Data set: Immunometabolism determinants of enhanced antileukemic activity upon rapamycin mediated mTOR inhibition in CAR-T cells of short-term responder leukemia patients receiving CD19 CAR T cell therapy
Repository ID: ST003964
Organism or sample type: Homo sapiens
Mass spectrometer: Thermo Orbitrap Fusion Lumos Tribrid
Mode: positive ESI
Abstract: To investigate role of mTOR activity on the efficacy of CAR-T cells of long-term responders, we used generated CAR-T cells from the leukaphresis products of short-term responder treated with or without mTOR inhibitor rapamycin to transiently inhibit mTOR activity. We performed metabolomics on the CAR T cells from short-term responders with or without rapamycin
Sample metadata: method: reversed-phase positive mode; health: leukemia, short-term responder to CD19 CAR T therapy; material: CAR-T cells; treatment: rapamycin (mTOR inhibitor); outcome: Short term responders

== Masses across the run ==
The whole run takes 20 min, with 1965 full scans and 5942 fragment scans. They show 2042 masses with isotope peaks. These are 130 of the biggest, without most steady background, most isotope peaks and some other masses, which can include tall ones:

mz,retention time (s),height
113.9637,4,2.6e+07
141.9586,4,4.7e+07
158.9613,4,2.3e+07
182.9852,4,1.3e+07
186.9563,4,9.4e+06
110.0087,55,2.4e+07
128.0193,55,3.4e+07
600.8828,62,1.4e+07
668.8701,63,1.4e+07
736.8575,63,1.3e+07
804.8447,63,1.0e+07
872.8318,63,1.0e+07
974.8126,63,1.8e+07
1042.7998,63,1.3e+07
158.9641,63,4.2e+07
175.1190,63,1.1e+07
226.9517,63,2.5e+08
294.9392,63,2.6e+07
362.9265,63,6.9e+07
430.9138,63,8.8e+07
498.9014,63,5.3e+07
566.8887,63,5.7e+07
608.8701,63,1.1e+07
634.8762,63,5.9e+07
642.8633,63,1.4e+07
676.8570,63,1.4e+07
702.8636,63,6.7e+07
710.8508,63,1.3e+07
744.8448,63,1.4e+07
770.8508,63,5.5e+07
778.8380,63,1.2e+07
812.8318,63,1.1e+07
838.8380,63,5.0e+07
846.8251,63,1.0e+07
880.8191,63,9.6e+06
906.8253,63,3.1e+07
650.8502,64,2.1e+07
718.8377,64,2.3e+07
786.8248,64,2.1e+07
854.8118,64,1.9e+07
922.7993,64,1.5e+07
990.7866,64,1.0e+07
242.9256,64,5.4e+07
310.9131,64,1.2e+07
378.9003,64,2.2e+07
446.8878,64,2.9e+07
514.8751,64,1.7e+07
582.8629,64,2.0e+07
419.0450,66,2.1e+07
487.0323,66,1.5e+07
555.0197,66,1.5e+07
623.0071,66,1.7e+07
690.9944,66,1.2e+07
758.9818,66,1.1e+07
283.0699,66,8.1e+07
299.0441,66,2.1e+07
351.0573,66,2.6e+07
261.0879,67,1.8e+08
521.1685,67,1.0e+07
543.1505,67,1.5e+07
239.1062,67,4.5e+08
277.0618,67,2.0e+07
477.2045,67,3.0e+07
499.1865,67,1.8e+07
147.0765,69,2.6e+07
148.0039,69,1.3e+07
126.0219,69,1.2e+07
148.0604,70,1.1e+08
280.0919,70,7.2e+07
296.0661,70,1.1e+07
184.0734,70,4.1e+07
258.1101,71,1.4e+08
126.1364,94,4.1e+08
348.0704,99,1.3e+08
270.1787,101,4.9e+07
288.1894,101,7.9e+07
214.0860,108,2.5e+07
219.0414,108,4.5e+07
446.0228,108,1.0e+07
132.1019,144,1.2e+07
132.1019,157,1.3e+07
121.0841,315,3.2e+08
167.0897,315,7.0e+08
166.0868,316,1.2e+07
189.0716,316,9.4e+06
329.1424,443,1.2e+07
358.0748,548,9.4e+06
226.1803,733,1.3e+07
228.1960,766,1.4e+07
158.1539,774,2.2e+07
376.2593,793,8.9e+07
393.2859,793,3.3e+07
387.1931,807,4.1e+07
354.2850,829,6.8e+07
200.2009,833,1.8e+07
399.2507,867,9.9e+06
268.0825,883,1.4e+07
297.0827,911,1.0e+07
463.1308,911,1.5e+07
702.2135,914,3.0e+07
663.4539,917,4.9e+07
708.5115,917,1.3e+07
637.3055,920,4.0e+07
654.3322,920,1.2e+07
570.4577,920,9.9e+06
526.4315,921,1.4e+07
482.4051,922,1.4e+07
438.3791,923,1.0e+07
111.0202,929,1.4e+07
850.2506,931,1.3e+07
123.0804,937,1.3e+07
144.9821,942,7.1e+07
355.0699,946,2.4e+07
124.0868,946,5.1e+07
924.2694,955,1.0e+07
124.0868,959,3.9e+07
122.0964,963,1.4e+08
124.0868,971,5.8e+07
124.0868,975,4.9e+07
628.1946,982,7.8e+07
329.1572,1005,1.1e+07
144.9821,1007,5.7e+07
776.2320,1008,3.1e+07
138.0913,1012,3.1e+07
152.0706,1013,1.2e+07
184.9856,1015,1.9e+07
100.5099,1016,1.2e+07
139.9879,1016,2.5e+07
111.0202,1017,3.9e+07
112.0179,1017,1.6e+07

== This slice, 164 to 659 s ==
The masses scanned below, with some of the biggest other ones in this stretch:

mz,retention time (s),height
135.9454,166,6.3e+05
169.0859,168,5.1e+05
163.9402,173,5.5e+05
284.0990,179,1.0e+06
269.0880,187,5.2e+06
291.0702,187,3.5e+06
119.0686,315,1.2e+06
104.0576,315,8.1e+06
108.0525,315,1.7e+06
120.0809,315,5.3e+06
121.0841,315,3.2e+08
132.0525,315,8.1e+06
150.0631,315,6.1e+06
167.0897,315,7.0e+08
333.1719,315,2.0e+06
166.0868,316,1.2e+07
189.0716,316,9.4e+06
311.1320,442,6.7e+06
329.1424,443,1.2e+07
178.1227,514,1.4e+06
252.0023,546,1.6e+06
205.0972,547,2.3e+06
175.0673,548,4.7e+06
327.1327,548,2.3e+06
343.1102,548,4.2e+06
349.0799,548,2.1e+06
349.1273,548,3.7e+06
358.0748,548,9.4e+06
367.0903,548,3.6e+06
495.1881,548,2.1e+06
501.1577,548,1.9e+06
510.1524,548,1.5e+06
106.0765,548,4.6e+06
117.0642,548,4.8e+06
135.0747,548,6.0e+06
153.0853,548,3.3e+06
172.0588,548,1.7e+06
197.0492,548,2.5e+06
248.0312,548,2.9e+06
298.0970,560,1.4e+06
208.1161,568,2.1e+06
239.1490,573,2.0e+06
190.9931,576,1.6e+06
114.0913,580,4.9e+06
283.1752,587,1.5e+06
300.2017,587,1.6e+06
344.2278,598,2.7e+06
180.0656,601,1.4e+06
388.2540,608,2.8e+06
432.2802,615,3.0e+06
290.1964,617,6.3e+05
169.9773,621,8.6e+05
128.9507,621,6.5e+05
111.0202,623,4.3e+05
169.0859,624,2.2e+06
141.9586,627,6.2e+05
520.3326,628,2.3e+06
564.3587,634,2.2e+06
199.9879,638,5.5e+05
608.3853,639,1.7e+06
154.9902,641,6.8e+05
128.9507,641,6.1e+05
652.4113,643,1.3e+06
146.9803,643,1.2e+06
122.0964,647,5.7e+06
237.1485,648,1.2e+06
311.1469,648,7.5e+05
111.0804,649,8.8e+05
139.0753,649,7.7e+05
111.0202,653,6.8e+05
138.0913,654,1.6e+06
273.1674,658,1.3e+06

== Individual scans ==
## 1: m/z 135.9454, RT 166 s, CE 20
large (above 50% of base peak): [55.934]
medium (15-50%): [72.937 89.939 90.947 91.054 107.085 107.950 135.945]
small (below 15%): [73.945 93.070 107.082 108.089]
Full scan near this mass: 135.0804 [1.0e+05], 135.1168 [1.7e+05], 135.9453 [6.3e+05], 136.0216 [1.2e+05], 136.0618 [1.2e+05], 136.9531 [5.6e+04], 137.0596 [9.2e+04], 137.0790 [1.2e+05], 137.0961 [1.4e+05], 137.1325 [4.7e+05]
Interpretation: Likely inorganic or metal-containing ion. Estimated probability 0.80.

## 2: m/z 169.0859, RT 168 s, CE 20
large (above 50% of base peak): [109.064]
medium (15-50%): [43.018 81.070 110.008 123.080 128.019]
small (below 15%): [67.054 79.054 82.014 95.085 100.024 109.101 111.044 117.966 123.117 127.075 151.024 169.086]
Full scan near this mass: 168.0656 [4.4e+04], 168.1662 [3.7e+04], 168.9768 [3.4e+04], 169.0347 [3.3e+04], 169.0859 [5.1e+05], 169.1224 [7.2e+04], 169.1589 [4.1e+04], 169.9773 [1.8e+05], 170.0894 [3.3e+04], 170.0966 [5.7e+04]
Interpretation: Likely formula C9H12O3 ([M+H]+, ion C9H13O3+). Estimated probability 0.81.
Candidates for C9H12O3 [M+H]+, with the chance of each:
- 3-methyl-2-(3-oxobutyl)-2H-furan-5-one, CC(=O)CCC1OC(=O)C=C1C, p=27%
- 3,5-dimethyl-5-(2-oxopropyl)furan-2-one, CC(=O)CC1(C)C=C(C)C(=O)O1, p=14%
- CC(=O)CCC1=C(C)COC1=O (in silico), p=5%
- something else, p=54%
Fragment ions:
- 43.018 C2H3O+
- 81.070 C6H9+
- 95.085 C7H11+
- 109.064 C7H9O+
- 111.044 C6H7O2+
- 123.080 C8H11O+
- 169.086 C9H13O3+ (precursor)

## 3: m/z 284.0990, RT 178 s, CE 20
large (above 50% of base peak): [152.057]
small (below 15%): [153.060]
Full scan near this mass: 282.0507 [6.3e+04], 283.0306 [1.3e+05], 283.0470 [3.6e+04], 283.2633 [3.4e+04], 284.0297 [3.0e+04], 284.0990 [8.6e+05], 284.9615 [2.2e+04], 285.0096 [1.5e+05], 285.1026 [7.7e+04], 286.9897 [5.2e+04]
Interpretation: Tentatively Guanosine, Nc1nc2c(ncn2C2OC(CO)C(O)C2O)c(=O)[nH]1 or a related isomer (C10H13N5O5, [M+H]+). Estimated probability 0.51. Likely class: Purine nucleosides.
Candidates for C10H13N5O5 [M+H]+, with the chance of each:
- Guanosine, Nc1nc2c(ncn2C2OC(CO)C(O)C2O)c(=O)[nH]1, p=23%
- Nc1c2ncn(C3OC(CO)C(O)C3O)c2nc[n+]1[O-], p=5%
- Crotonoside, Nc1nc(O)nc2c1ncn2C1OC(CO)C(O)C1O, p=3%
- something else, p=69%
Fragment ions:
- 152.057 C5H6N5O+

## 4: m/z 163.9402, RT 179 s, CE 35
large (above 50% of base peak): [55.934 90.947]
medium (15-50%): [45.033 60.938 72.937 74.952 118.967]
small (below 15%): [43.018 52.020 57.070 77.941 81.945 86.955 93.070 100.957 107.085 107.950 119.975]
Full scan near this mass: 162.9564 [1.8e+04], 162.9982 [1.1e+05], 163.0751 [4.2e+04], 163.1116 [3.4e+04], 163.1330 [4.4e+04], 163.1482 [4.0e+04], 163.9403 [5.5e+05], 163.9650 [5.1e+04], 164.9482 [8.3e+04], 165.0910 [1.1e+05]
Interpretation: Likely inorganic or metal-containing ion. Estimated probability 0.80.

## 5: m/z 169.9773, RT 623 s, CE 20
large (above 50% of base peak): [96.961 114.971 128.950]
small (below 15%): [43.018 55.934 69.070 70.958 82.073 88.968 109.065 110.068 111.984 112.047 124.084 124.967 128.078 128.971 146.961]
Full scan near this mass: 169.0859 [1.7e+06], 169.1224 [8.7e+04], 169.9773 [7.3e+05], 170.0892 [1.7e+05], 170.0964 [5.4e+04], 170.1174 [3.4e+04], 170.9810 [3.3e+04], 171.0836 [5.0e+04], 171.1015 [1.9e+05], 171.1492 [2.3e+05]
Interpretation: Likely inorganic or metal-containing ion. Estimated probability 0.80.

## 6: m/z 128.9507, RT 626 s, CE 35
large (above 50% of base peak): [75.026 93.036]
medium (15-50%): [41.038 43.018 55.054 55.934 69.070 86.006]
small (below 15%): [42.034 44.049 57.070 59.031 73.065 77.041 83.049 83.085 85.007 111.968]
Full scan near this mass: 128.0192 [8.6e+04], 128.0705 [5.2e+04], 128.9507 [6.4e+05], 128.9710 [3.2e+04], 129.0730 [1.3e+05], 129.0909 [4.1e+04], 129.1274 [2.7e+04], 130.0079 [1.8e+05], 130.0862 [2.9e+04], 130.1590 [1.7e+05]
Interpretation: No confident match or formula.

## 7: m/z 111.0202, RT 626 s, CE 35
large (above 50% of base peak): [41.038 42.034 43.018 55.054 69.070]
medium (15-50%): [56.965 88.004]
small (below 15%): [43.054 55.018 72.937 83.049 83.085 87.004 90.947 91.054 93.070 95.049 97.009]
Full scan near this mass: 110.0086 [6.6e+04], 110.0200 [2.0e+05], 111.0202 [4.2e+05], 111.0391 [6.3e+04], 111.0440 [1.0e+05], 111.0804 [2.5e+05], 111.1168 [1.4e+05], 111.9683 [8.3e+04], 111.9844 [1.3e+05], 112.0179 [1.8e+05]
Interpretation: Small ions: 55.018 C3H3O+, 43.054 C3H7+, 43.018 C2H3O+. The spectrum may be mixed.

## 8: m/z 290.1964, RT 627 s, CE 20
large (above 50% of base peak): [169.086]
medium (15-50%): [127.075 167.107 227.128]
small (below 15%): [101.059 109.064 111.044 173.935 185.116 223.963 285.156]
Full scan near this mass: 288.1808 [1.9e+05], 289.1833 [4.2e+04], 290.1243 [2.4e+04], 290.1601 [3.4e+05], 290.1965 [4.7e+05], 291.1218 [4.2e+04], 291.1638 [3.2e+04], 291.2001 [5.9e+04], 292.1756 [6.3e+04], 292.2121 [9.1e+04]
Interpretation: Ion formula probably C14H28NO5+. Much of the strong signal is not assigned to this ion.

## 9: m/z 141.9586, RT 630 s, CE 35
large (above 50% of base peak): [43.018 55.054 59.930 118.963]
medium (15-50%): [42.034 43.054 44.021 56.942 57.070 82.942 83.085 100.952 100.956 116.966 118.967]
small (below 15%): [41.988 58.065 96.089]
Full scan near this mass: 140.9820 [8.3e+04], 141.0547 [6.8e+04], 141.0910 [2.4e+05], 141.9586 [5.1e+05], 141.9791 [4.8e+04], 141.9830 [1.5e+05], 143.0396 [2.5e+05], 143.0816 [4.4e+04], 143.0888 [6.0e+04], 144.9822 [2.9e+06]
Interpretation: Likely inorganic or metal-containing ion. Estimated probability 0.80.

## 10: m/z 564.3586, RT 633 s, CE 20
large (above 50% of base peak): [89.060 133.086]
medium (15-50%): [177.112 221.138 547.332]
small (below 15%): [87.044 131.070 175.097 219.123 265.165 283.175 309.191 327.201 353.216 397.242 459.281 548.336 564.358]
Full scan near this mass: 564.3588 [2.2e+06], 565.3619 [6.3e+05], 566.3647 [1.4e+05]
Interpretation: Level 3: C24H50O13 | [M+NH4]+ | dodecaethylene glycol or isomer | C(COCCOCCOCCOCCOCCO)OCCOCCOCCOCCOCCOCCO. Class: Organic oxygen compounds > Organooxygen compounds.
Fragment ions:
- 87.044 C4H7O2+
- 89.060 C4H9O2+
- 131.070 C6H11O3+
- 133.086 C6H13O3+
- 175.097 C8H15O4+
- 177.112 C8H17O4+
- 221.138 C10H21O5+
- 265.165 C12H25O6+
- 309.191 C14H29O7+
- 547.332 C24H51O13+
- 564.358 C24H54NO13+ (precursor)

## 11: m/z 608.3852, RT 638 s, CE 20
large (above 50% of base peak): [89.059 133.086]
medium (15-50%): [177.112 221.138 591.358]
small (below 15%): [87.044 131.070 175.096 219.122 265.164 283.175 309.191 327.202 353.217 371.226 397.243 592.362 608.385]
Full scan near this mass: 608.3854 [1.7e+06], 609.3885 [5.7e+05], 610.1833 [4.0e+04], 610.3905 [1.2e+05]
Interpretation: C26H54O14, [M+NH4]+: HO-PEG13-OH or an isomer (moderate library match). OCCOCCOCCOCCOCCOCCOCCOCCOCCOCCOCCOCCOCCO.
Fragment ions:
- 87.044 C4H7O2+
- 89.059 C4H9O2+
- 133.086 C6H13O3+
- 177.112 C8H17O4+
- 219.122 C10H19O5+
- 221.138 C10H21O5+
- 265.164 C12H25O6+
- 309.191 C14H29O7+
- 608.385 C26H58NO14+ (precursor)

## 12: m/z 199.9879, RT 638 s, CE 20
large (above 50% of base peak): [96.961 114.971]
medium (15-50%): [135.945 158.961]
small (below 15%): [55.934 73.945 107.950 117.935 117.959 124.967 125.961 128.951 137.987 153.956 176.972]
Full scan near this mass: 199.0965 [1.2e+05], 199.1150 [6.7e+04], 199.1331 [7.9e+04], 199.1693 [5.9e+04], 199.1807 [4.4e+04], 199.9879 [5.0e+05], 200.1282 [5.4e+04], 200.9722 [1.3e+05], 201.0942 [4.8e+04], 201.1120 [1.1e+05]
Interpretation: Likely inorganic or metal-containing ion. Estimated probability 0.80.

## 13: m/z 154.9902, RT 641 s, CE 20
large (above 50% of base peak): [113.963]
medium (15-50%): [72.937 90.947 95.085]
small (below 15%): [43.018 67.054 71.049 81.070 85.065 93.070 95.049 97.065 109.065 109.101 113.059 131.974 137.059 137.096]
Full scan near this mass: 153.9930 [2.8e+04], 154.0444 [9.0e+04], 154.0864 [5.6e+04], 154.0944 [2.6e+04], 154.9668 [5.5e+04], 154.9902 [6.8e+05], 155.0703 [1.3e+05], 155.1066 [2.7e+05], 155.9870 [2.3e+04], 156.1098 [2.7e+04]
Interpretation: Small ions: 43.018 C2H3O+.

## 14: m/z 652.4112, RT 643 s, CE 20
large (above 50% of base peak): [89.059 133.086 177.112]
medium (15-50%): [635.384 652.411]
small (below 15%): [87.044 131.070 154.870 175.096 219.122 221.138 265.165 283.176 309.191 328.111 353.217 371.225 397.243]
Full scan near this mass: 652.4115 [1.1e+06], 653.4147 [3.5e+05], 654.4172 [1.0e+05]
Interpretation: C28H58O15, [M+NH4]+: HO-PEG14-OH or an isomer (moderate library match). C(COCCOCCOCCOCCOCCOCCOCCO)OCCOCCOCCOCCOCCOCCO.
Fragment ions:
- 87.044 C4H7O2+
- 89.059 C4H9O2+
- 131.070 C6H11O3+
- 133.086 C6H13O3+
- 175.096 C8H15O4+
- 177.112 C8H17O4+
- 221.138 C10H21O5+
- 353.217 C16H33O8+
- 652.411 C28H62NO15+ (precursor)

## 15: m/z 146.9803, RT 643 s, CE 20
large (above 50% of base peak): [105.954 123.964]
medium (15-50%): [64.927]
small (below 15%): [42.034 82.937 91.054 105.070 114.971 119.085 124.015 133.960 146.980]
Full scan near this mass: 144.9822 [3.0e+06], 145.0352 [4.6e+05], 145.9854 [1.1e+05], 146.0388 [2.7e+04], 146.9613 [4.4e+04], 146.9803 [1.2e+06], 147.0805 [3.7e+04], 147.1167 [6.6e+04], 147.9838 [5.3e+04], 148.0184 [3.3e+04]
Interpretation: Likely inorganic or metal-containing ion. Estimated probability 0.80.

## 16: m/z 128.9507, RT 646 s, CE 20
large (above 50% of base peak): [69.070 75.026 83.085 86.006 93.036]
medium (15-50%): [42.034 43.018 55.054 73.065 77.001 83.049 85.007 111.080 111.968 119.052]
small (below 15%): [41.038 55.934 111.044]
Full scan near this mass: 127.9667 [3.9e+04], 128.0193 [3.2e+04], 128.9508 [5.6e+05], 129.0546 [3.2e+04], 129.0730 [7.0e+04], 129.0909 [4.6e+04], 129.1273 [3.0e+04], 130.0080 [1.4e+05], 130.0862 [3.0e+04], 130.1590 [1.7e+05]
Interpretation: Not annotated.

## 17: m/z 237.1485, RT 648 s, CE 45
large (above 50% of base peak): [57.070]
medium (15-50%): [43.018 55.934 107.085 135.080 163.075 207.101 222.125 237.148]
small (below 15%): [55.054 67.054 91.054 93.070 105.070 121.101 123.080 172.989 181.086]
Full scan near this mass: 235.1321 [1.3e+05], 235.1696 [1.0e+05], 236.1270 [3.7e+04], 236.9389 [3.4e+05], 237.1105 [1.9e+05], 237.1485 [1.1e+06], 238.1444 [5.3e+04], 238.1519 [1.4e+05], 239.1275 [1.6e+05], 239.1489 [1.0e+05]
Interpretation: Likely formula C14H20O3 ([M+H]+, ion C14H21O3+). Estimated probability 0.94.
Fragment ions:
- 43.018 C2H3O+
- 55.054 C4H7+
- 57.070 C4H9+
- 67.054 C5H7+
- 91.054 C7H7+
- 93.070 C7H9+
- 105.070 C8H9+
- 107.085 C8H11+
- 121.101 C9H13+
- 123.080 C8H11O+
- 135.080 C9H11O+
- 163.075 C10H11O2+
- 181.086 C10H13O3+
- 207.101 C12H15O3+
- 222.125 C13H18O3+•
- 237.148 C14H21O3+ (precursor)

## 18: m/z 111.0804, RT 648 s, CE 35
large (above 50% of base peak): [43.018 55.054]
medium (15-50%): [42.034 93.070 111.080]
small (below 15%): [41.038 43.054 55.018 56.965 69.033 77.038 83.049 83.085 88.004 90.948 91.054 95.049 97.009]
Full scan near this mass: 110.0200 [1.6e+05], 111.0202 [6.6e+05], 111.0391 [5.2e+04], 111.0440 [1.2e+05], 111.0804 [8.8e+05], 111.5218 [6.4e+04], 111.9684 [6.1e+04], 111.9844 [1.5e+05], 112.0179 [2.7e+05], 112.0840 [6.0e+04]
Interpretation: Likely formula C7H10O ([M+H]+, ion C7H11O+). Estimated probability 0.90.
Fragment ions:
- 41.038 C3H5+
- 43.018 C2H3O+
- 43.054 C3H7+
- 55.018 C3H3O+
- 55.054 C4H7+
- 69.033 C4H5O+
- 77.038 C6H5+
- 83.049 C5H7O+
- 83.085 C6H11+
- 93.070 C7H9+
- 95.049 C6H7O+
- 111.080 C7H11O+ (precursor)

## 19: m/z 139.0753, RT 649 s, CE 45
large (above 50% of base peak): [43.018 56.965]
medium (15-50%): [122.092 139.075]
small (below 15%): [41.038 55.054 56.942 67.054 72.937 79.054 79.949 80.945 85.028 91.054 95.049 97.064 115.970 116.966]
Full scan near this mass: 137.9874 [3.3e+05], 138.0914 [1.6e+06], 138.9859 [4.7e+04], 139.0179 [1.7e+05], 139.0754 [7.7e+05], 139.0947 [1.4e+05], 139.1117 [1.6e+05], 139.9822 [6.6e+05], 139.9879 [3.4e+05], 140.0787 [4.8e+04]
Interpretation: Ion formula probably C8H11O2+. The call may need more than this one scan. Much of the strong signal is not assigned to this ion.

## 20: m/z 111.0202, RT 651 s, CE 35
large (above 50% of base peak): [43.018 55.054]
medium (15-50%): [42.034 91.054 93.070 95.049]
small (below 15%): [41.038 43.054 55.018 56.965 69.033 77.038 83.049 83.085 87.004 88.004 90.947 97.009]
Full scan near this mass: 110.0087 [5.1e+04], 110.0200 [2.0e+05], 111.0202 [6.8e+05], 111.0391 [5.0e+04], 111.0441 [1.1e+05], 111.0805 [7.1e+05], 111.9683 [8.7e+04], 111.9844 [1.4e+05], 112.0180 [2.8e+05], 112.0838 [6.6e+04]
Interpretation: Small ions: 55.018 C3H3O+, 43.018 C2H3O+. The spectrum may be mixed.

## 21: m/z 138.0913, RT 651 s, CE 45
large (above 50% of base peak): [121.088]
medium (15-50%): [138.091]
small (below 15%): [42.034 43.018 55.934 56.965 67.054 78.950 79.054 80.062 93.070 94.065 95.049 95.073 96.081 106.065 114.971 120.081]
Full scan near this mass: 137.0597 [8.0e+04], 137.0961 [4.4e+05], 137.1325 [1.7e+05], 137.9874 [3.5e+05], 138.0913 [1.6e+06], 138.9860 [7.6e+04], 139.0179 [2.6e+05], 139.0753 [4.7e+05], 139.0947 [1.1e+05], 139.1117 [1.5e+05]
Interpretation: Ion formula C8H12NO+; adduct and structure open. Estimated probability 1.00.
Candidates, with the chance of each:
- 2,4,6-Trimethylpyridine 1-oxide, Cc1cc(C)[n+]([O-])c(C)c1 as [M+H]+, p=17%
- 1-hydroxy-2,3,6-trimethylpyridin-1-ium, Cc1ccc(C)[n+](O)c1C as [M]+, p=6%
- something else, p=77%
Fragment ions:
- 79.054 C6H7+
- 94.065 C6H8N+
- 106.065 C7H8N+
- 120.081 C8H10N+
- 121.088 C8H11N+•
- 138.091 C8H12NO+ (precursor)

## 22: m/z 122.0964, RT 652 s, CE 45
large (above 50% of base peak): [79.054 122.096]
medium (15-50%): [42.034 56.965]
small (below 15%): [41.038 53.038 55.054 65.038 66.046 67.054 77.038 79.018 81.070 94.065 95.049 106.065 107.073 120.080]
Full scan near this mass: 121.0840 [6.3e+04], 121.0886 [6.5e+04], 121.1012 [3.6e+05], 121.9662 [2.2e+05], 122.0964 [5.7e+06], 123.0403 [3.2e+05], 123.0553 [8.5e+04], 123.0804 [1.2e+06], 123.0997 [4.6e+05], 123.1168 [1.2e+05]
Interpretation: Likely formula C8H11N ([M+H]+, ion C8H12N+). Estimated probability 0.98. Likely class: Pyridines and derivatives.
Candidates for C8H11N [M+H]+, with the chance of each:
- 2,4,6-Trimethylpyridine, Cc1cc(C)nc(C)c1, p=57%
- 2,3,6-trimethylpyridine, Cc1ccc(C)c(C)n1, p=5%
- something else, p=38%
Fragment ions:
- 41.038 C3H5+
- 42.034 C2H4N+
- 53.038 C4H5+
- 65.038 C5H5+
- 77.038 C6H5+
- 79.054 C6H7+
- 81.070 C6H9+
- 106.065 C7H8N+
- 107.073 C7H9N+•
- 122.096 C8H12N+ (precursor)

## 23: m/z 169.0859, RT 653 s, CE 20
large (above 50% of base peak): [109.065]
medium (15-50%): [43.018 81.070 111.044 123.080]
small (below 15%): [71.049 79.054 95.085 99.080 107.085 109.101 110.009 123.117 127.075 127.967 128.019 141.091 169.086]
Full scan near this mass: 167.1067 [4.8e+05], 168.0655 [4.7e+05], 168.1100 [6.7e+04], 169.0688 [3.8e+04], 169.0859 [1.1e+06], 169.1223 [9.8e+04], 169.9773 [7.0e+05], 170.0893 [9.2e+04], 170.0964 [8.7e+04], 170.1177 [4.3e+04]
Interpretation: Ion formula C9H13O3+; adduct and structure open. Estimated probability 1.00.
Fragment ions:
- 43.018 C2H3O+
- 81.070 C6H9+
- 95.085 C7H11+
- 109.065 C7H9O+
- 111.044 C6H7O2+
- 123.080 C8H11O+
- 127.075 C7H11O2+
- 169.086 C9H13O3+ (precursor)

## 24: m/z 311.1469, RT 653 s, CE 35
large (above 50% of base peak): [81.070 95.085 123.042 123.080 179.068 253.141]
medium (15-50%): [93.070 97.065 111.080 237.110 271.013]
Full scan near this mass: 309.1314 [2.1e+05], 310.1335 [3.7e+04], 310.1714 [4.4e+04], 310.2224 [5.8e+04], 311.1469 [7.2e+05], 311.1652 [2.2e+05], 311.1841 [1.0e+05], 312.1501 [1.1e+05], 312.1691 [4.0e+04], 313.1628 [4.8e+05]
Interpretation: Likely formula C14H24O6 ([M+Na]+, ion C14H24NaO6+). A better scan would help confirm this. Estimated probability 0.90.
Fragment ions:
- 81.070 C6H9+
- 93.070 C7H9+
- 95.085 C7H11+
- 97.065 C6H9O+
- 111.080 C7H11O+
- 123.042 C5H8NaO2+
- 123.080 C8H11O+
- 179.068 C8H12NaO3+
- 253.141 C12H22NaO4+

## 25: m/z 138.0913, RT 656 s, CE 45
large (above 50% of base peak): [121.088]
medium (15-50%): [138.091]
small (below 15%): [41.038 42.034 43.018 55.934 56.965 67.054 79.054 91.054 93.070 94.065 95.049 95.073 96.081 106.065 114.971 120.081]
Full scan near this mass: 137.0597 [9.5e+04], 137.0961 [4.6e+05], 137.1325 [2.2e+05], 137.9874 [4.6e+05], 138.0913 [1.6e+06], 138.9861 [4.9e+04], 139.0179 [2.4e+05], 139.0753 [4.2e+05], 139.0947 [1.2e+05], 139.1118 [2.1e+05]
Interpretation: Ion formula C8H12NO+; adduct and structure open. Estimated probability 1.00.
Candidates, with the chance of each:
- 2,4,6-Trimethylpyridine 1-oxide, Cc1cc(C)[n+]([O-])c(C)c1 as [M+H]+, p=17%
- 1-hydroxy-2,3,6-trimethylpyridin-1-ium, Cc1ccc(C)[n+](O)c1C as [M]+, p=6%
- something else, p=77%
Fragment ions:
- 43.018 C2H3O+
- 79.054 C6H7+
- 94.065 C6H8N+
- 106.065 C7H8N+
- 120.081 C8H10N+
- 121.088 C8H11N+•
- 138.091 C8H12NO+ (precursor)

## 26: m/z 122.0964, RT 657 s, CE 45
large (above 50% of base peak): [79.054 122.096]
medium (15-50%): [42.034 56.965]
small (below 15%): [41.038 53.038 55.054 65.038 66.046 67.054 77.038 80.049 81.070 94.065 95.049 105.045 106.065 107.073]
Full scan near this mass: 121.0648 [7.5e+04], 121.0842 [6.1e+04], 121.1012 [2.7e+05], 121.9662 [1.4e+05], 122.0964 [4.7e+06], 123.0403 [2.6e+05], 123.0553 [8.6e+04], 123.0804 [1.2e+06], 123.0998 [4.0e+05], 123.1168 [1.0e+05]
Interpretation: Likely formula C8H11N ([M+H]+, ion C8H12N+). Estimated probability 0.98.
Candidates for C8H11N [M+H]+, with the chance of each:
- 2,4,6-Trimethylpyridine, Cc1cc(C)nc(C)c1, p=57%
- 2,3,6-trimethylpyridine, Cc1ccc(C)c(C)n1, p=5%
- something else, p=38%
Fragment ions:
- 41.038 C3H5+
- 42.034 C2H4N+
- 53.038 C4H5+
- 65.038 C5H5+
- 77.038 C6H5+
- 79.054 C6H7+
- 81.070 C6H9+
- 106.065 C7H8N+
- 107.073 C7H9N+•
- 122.096 C8H12N+ (precursor)

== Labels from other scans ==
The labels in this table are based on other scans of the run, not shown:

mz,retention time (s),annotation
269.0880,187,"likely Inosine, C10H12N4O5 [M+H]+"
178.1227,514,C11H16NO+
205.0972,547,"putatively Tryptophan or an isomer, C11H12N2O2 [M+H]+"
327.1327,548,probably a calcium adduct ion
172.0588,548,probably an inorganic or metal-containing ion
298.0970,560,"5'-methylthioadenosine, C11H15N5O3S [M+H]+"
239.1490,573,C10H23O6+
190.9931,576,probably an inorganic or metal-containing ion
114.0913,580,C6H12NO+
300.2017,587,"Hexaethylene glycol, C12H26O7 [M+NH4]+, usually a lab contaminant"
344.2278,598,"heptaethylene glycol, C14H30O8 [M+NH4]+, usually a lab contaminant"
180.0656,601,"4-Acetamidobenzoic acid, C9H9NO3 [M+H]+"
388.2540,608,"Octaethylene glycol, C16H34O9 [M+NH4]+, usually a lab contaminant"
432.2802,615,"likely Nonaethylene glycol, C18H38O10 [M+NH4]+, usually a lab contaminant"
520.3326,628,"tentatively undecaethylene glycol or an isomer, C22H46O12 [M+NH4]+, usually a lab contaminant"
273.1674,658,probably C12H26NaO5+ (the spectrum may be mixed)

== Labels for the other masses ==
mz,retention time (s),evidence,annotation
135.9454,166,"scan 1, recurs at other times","probably an inorganic or metal-containing ion (perhaps background, or a peak's tail)"
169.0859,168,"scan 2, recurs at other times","probably C9H12O3 [M+H]+ (perhaps background, or a peak's tail)"
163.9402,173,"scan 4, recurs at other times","probably an inorganic or metal-containing ion (perhaps background, or a peak's tail)"
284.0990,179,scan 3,"tentatively Guanosine or an isomer, C10H13N5O5 [M+H]+"
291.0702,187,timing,probably [M+Na]+ of the molecule that gives 269.0880 (likely Inosine)
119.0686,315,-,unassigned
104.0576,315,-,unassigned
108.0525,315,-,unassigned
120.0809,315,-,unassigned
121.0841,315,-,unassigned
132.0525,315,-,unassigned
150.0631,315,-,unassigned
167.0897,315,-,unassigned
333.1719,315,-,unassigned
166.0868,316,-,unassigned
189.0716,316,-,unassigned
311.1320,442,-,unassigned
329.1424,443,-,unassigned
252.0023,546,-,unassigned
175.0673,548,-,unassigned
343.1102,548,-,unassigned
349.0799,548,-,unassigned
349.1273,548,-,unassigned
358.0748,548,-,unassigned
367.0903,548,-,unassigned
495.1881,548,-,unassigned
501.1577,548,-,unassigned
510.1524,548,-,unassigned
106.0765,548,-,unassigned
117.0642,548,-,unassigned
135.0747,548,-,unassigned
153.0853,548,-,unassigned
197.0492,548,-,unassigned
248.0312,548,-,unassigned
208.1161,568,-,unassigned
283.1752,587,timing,"probably [M+H]+ of the molecule that gives 300.2017 (Hexaethylene glycol), usually a lab contaminant"
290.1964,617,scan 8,tentatively C14H28NO5+ (the spectrum may be mixed)
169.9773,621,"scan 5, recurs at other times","probably an inorganic or metal-containing ion (perhaps background, or a peak's tail)"
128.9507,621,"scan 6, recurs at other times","unassigned (perhaps background, or a peak's tail)"
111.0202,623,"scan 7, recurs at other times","unassigned (perhaps background, or a peak's tail)"
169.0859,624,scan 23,C9H13O3+
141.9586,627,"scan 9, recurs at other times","probably an inorganic or metal-containing ion (perhaps background, or a peak's tail)"
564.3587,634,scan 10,"tentatively dodecaethylene glycol or an isomer, C24H50O13 [M+NH4]+, usually a lab contaminant"
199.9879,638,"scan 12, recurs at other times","probably an inorganic or metal-containing ion (perhaps background, or a peak's tail)"
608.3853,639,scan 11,"tentatively HO-PEG13-OH or an isomer, C26H54O14 [M+NH4]+, usually a lab contaminant"
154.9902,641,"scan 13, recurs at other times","unassigned (perhaps background, or a peak's tail)"
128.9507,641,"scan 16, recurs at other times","unassigned (perhaps background, or a peak's tail)"
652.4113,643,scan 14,"tentatively HO-PEG14-OH or an isomer, C28H58O15 [M+NH4]+, usually a lab contaminant"
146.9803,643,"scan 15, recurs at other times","probably an inorganic or metal-containing ion (perhaps background, or a peak's tail)"
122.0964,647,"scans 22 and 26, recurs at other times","probably C8H11N [M+H]+ (perhaps background, or a peak's tail)"
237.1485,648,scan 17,probably C14H20O3 [M+H]+
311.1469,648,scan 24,probably C14H24O6 [M+Na]+
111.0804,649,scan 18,probably C7H10O [M+H]+
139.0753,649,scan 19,tentatively C8H11O2+ (the spectrum may be mixed)
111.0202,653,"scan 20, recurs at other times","unassigned (perhaps background, or a peak's tail)"
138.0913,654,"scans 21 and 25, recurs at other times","C8H12NO+ (perhaps background, or a peak's tail)"

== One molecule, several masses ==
- At 187 s, 2 masses probably come from one molecule, likely Inosine (C10H12N4O5): 269.0880 [M+H]+ and 291.0702 [M+Na]+.
- At 587 s, 2 masses probably come from one molecule, Hexaethylene glycol (C12H26O7), usually a lab contaminant: 300.2017 [M+NH4]+ and 283.1752 [M+H]+.